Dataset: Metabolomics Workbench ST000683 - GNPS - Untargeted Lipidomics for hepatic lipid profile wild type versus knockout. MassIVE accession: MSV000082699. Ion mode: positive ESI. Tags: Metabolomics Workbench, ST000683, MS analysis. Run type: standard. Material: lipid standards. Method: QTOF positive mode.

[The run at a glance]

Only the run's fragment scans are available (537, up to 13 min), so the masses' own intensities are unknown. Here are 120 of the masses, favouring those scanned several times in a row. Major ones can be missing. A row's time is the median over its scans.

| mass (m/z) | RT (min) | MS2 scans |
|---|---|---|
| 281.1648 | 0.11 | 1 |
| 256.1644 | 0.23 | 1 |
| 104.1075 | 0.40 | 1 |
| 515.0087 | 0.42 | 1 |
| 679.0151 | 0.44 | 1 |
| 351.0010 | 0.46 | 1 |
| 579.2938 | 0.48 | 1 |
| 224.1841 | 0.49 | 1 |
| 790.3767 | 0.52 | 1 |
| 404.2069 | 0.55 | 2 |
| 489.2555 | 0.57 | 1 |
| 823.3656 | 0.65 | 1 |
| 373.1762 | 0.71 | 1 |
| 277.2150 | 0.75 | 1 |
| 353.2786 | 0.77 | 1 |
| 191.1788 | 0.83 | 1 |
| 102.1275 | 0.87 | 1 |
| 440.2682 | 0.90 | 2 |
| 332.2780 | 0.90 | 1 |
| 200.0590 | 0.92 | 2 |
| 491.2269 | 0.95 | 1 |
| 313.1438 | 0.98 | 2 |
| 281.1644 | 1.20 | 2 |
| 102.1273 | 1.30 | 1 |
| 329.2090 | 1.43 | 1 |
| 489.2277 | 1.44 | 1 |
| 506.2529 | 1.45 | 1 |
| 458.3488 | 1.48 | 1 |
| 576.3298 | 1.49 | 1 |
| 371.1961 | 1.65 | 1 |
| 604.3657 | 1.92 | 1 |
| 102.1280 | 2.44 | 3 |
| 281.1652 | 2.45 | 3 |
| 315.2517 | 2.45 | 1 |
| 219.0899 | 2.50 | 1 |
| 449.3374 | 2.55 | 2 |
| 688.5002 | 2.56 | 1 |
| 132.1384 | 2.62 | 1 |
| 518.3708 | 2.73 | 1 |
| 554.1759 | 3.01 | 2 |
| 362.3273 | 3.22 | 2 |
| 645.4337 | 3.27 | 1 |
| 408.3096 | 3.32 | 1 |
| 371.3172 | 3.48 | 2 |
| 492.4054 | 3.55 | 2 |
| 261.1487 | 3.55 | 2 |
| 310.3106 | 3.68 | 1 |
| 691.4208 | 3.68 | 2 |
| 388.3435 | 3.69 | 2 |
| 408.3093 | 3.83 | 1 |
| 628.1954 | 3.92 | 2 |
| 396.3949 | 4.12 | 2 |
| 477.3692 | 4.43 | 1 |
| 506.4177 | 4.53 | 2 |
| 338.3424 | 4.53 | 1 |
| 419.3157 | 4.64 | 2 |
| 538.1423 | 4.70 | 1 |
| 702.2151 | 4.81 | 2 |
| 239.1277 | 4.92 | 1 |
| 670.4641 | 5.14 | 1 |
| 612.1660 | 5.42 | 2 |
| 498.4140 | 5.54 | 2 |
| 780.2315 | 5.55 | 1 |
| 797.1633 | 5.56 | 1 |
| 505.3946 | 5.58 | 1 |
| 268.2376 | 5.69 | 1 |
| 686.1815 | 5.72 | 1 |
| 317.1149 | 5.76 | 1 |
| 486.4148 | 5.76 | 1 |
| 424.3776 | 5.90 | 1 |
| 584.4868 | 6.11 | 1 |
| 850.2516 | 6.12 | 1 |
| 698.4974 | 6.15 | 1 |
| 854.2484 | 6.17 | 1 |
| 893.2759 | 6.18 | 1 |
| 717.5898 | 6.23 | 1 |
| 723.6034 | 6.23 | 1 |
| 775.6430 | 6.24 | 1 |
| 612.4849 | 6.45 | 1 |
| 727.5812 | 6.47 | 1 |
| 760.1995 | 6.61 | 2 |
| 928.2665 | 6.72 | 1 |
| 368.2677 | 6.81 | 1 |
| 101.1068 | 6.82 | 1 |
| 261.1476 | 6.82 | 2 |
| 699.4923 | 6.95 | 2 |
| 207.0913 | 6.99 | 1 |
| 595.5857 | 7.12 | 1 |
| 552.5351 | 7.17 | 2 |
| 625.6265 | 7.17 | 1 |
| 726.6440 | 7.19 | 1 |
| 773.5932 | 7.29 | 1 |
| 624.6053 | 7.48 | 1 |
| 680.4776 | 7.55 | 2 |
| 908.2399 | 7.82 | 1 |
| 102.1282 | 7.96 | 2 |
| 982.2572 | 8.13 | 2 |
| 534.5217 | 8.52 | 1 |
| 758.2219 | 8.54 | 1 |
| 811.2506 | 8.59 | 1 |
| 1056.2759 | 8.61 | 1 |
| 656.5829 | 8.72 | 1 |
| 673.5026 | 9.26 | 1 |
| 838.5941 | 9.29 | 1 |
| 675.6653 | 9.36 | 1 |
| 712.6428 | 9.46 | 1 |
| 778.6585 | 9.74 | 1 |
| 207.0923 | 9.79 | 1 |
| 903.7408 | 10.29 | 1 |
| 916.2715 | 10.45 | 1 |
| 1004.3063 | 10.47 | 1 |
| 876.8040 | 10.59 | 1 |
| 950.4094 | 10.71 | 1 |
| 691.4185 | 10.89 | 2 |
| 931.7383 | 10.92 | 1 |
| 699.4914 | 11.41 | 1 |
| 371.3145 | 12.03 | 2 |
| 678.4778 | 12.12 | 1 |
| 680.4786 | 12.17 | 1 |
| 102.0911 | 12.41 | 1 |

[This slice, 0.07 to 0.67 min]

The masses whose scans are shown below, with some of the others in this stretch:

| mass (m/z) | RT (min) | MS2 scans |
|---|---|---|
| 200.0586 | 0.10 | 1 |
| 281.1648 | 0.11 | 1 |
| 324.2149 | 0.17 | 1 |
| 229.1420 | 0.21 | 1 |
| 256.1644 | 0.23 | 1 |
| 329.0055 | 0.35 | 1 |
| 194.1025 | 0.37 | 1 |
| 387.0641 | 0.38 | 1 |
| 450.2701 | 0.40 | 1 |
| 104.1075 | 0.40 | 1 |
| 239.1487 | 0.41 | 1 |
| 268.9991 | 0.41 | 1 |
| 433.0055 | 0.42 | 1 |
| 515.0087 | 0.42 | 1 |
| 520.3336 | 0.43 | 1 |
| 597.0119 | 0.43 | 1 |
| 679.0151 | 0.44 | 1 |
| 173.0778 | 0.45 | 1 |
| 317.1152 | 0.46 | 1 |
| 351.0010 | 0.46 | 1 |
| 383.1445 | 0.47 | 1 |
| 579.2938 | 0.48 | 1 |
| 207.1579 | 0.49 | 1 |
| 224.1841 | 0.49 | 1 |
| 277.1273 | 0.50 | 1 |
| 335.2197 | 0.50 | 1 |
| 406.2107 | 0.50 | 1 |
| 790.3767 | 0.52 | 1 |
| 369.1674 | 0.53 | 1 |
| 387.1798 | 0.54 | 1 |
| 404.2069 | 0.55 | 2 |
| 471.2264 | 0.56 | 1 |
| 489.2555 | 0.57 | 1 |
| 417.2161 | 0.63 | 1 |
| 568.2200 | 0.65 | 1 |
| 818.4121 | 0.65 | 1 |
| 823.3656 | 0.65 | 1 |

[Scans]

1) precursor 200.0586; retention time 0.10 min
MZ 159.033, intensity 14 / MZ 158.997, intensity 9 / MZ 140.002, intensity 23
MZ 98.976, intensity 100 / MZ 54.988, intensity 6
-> Probably not a sample metabolite as such: calcium adduct ion, CaC7H14NO3+.

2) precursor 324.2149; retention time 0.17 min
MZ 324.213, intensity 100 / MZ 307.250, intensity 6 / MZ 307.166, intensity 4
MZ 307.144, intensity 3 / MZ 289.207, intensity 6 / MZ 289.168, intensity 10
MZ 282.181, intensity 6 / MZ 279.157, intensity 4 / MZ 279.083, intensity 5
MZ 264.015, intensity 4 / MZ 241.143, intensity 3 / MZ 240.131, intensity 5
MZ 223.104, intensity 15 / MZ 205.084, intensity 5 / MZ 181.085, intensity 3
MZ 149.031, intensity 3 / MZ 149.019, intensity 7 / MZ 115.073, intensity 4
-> Mass differences fit C2H7N to 279.157. No formula scored well. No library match.

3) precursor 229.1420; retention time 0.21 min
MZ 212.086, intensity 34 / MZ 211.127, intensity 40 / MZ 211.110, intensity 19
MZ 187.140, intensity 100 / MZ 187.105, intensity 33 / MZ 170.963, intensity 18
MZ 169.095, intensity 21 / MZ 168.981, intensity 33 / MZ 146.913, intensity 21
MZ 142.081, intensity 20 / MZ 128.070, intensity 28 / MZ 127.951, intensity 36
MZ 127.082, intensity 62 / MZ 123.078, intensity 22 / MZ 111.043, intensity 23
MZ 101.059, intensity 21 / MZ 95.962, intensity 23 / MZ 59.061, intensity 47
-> Small ions: 59.061 C2H7N2+. No formula scored well. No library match.

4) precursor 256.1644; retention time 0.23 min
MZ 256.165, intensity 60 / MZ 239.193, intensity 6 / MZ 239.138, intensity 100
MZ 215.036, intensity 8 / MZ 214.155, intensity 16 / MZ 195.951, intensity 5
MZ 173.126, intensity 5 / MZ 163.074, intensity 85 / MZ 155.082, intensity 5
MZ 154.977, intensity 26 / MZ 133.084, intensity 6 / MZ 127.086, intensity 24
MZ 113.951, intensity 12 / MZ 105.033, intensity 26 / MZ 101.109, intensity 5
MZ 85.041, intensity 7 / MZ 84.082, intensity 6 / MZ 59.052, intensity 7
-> Tentative composition C12H22N3O3+.
Peaks: 84.082: C5H10N+ | 85.041: C3H5N2O+ | 105.033: C7H5O+ | 127.086: C6H11N2O+ | 155.082: C7H11N2O2+ | 163.074: C10H11O2+ | 214.155: C10H20N3O2+ loss of C2H2O | 239.138: C12H19N2O3+ loss of NH3 | 256.165: C12H22N3O3+ precursor

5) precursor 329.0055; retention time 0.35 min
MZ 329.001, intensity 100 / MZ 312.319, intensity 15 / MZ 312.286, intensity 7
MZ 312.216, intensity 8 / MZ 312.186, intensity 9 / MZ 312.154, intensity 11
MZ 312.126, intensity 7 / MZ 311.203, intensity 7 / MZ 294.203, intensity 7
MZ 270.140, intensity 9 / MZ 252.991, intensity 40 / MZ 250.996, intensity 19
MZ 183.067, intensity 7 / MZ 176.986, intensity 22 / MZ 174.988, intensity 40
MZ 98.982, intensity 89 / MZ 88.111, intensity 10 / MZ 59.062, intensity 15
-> Reads as inorganic or metal-containing ion.

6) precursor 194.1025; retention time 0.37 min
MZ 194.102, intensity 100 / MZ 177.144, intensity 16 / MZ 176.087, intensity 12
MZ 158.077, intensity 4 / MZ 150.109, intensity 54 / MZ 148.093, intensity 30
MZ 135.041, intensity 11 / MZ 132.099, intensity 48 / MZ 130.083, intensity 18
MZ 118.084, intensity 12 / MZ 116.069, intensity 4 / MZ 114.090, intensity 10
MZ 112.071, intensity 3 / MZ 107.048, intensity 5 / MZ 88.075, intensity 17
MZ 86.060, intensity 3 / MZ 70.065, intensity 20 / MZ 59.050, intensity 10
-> Tentative composition C7H16NO5+. This spectrum alone may not be enough to confirm it.

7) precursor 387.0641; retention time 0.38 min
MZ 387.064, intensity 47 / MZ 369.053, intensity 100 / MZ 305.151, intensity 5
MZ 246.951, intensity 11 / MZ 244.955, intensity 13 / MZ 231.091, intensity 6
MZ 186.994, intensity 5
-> Tentative composition C18H15N2O6S+.
Peaks: 231.091: C16H11N2+ | 369.053: C18H13N2O5S+ loss of H2O | 387.064: C18H15N2O6S+ precursor
Chance of each structure for C18H14N2O6S [M+H]+: Cc1cc(N=Nc2ccc3cc(S(=O)(=O)O)ccc3c2)cc(C(=O)O)c1O, p=0.44 | Cc1ccc(N=Nc2cc(C(=O)O)c(O)c3ccccc23)c(S(=O)(=O)O)c1, p=0.04 | none of these, p=0.52

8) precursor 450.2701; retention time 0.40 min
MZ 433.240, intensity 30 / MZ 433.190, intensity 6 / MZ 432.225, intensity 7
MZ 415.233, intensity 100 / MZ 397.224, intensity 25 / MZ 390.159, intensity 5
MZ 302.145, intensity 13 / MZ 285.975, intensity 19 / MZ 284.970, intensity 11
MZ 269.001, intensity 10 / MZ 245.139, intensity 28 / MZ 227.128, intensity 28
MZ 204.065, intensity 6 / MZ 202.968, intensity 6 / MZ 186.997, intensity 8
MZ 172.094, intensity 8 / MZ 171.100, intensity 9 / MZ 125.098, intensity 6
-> Mass differences fit H2O + NH3 to 415.233. Formula candidates: C21H40NO9+ 0.49. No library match.

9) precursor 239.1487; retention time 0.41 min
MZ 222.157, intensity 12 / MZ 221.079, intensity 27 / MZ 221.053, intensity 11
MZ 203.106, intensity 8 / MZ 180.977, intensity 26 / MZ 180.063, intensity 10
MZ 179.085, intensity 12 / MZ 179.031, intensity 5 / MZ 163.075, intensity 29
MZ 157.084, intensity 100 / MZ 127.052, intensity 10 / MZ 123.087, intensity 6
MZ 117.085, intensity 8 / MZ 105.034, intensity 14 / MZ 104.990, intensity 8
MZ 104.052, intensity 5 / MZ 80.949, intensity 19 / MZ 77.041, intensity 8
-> Tentative composition C10H23O6+. This spectrum alone may not be enough to confirm it.

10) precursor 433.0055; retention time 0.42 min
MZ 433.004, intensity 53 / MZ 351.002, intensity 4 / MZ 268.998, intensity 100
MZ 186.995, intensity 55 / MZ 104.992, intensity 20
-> Probably not a sample metabolite as such: salt cluster ion, C10H15O10Na6+.

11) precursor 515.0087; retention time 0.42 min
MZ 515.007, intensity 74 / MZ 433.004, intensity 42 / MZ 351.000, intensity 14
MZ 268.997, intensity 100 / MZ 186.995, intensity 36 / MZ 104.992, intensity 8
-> Probably not a sample metabolite as such: salt cluster ion, C12H18O12Na7+.

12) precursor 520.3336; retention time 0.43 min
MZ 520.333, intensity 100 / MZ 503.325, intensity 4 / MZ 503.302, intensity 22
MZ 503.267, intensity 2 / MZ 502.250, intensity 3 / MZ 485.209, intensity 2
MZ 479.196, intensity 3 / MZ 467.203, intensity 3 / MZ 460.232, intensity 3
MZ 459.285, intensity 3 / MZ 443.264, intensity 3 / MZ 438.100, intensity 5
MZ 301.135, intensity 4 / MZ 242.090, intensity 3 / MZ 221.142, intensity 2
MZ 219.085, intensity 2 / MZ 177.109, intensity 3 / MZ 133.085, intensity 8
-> [M+NH4]+ of C22H46O12; a weak lead is undecaethylene glycol, OCCOCCOCCOCCOCCOCCOCCOCCOCCOCCOCCO or something close to it.
Peaks: 133.085: C6H13O3+ | 219.085: C9H15O6+ | 503.302: C22H47O12+ loss of NH3 | 520.333: C22H50NO12+ precursor
Chance of each structure for C22H46O12 [M+NH4]+: undecaethylene glycol, OCCOCCOCCOCCOCCOCCOCCOCCOCCOCCOCCO, p=0.47 | none of these, p=0.53

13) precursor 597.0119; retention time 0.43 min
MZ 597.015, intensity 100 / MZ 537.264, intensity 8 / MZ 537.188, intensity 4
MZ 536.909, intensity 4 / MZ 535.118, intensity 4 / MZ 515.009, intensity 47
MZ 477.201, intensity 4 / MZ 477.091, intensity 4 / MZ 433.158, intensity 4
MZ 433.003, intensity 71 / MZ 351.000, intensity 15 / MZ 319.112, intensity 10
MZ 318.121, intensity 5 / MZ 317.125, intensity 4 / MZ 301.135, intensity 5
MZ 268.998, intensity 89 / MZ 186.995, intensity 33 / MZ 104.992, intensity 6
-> Probably not a sample metabolite as such: salt cluster ion, C14H21O14Na8+.

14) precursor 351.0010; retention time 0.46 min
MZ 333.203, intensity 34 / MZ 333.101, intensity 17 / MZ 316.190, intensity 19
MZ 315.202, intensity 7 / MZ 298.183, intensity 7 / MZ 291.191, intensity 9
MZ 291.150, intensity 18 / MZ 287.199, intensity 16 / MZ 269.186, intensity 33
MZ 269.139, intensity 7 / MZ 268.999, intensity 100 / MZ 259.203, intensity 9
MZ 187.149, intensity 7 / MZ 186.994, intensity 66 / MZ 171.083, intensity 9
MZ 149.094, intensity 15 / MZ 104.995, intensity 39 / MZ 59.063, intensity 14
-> Probably not a sample metabolite as such: salt cluster ion, C8H12O8Na5+. This scan alone may not settle the call.

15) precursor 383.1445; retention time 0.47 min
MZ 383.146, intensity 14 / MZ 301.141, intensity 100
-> Formula candidates: C17H23N2O8+ 0.08. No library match.

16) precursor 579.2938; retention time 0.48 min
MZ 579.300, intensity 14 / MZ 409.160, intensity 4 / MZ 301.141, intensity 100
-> Formula candidates: C27H48O11P+ 0.09. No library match.

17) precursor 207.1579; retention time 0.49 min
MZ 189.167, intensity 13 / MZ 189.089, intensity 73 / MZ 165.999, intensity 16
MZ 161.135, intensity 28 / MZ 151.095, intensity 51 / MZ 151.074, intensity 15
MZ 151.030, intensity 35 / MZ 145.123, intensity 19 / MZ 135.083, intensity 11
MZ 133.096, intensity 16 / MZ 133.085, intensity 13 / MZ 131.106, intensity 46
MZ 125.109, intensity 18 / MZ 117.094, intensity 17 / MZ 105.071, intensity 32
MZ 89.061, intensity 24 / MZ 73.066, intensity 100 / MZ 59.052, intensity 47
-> Mass differences fit C4H8 to 151.095. Small ions: 133.096 C5H13N2O2+. No formula scored well. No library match.

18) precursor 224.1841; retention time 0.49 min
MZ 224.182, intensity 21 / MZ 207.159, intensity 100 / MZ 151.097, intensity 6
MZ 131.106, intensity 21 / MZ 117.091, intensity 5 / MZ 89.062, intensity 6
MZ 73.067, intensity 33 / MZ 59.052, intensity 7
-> Likely formula C10H22O4 ([M+NH4]+, ion C10H26NO4+). Class: Organooxygen compounds.
Peaks: 117.091: C6H13O2+ | 131.106: C7H15O2+ | 151.097: C6H15O4+ loss of C4H11N | 207.159: C10H23O4+ loss of NH3
Chance of each structure for C10H22O4 [M+NH4]+: 3-[3-(3-methoxypropoxy)propoxy]propan-1-ol, COCCCOCCCOCCCO, p=0.14 | COCC(C)OCC(C)OCC(C)O, p=0.10 | none of these, p=0.76

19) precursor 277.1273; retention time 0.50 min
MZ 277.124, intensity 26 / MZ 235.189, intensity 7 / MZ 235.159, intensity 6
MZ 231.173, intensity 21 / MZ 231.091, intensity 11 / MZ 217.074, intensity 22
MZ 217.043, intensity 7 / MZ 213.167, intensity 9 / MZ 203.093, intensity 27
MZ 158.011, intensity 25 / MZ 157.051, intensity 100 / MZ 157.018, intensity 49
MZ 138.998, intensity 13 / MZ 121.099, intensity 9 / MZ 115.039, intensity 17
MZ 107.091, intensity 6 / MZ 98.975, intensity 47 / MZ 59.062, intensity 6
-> Small ions: 115.039 C5H7O3+, 59.062 C2H7N2+. No formula scored well. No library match.

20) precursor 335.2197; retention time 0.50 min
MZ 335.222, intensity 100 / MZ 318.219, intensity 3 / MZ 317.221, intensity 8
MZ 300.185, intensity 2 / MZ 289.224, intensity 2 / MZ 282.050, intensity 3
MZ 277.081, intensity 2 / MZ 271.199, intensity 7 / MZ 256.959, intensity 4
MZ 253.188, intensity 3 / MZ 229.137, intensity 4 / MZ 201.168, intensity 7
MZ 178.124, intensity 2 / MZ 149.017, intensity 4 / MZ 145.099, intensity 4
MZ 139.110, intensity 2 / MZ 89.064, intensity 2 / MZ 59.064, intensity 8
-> Composition C18H32NaO4+; not identified further. This ion alone may not settle the call.

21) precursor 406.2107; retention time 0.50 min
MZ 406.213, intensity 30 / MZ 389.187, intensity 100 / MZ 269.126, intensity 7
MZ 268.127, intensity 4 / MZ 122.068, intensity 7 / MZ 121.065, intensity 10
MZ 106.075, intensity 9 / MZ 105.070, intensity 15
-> Formula candidates: C24H28N3O3+ 0.51. The first would be C24H27N3O3 as [M+H]+. Under C24H28N3O3+: assigned product ions: 389.187 C24H25N2O3+, 269.126 C16H17N2O2+, 121.065 C8H9O+, 105.070 C8H9+. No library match.

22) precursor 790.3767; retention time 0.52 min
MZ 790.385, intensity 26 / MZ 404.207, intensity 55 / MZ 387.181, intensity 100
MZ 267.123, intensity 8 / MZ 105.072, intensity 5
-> Tentative composition C44H56NO12+. This ion alone may not settle the call.
Peaks: 267.123: C14H19O5+ | 387.181: C22H27O6+ | 404.207: C22H30NO6+ | 790.385: C44H56NO12+ precursor

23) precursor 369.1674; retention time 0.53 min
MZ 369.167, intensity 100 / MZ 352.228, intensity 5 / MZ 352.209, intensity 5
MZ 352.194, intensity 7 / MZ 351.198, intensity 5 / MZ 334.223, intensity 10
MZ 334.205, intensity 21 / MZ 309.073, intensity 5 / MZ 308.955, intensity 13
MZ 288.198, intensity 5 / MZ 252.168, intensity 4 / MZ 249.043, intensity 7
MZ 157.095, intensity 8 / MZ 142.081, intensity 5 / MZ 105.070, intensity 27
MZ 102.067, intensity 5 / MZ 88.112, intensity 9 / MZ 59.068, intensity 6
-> Tentative composition C22H25O5+. This ion alone may not settle the call.

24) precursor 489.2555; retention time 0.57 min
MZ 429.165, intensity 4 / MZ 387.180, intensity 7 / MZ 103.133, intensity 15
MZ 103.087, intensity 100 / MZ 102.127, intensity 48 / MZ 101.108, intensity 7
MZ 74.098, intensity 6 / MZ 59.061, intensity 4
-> Small ions: 103.087 C4H11N2O+, 102.127 C6H16N+, 101.108 C5H13N2+. No formula scored well. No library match.

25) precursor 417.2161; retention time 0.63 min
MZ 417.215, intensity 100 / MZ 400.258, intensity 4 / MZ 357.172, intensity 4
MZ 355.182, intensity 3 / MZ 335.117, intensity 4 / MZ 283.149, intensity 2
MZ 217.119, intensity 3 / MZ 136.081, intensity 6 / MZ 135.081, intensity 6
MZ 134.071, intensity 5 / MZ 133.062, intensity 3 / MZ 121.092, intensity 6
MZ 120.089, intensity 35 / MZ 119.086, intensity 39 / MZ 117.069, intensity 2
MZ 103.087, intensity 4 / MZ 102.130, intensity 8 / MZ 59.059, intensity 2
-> Small ions: 119.086 C9H11+, 103.087 C4H11N2O+, 59.059 C2H7N2+. No formula scored well. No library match.

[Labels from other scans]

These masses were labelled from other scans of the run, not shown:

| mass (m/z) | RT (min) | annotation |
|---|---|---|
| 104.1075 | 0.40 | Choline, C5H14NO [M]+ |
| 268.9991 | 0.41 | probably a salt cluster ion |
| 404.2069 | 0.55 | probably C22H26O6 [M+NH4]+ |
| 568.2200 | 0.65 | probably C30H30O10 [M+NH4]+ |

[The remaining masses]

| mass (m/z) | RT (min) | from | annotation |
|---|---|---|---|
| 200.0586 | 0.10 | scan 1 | probably a calcium adduct ion |
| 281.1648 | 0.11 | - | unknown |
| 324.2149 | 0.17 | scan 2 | unknown |
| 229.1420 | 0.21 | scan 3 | unknown |
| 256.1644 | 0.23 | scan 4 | tentatively C12H22N3O3+ |
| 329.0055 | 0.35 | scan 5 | probably an inorganic or metal-containing ion |
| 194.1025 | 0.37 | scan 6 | tentatively C7H16NO5+ |
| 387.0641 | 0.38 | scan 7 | tentatively C18H15N2O6S+ |
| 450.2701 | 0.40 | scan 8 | unknown |
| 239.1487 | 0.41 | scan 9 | tentatively C10H23O6+ |
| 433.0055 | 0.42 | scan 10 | probably a salt cluster ion |
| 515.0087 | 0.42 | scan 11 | probably a salt cluster ion |
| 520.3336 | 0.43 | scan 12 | tentatively undecaethylene glycol or an isomer, C22H46O12 [M+NH4]+, usually a lab contaminant |
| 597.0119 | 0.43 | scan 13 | probably a salt cluster ion |
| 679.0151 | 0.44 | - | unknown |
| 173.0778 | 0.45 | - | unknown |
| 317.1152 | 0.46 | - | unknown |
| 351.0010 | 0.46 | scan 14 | probably a salt cluster ion |
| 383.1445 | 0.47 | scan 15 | unknown |
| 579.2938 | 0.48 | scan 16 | unknown |
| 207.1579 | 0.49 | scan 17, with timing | probably [M+H]+ of the molecule that gives 224.1841 (C10H22O4) |
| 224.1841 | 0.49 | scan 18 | probably C10H22O4 [M+NH4]+ |
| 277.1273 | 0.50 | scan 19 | unknown |
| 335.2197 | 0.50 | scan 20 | probably C18H32NaO4+ |
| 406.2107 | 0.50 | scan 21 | unknown |
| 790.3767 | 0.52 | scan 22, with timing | probably [2M+NH4]+ of the molecule that gives 404.2069 (C22H26O6) |
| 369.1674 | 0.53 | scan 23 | tentatively C22H25O5+ |
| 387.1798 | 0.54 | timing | probably [M+H]+ of the molecule that gives 404.2069 (C22H26O6) |
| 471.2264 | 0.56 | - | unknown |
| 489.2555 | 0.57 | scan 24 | unknown |
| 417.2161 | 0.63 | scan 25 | unknown |
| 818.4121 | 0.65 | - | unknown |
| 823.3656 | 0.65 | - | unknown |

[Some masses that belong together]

- At 0.49 min, 2 masses probably come from one molecule, C10H22O4: 224.1841 [M+NH4]+ and 207.1579 [M+H]+.
- At 0.55 min, 3 masses probably come from one molecule, C22H26O6: 404.2069 [M+NH4]+, 387.1798 [M+H]+ and 790.3767 [2M+NH4]+.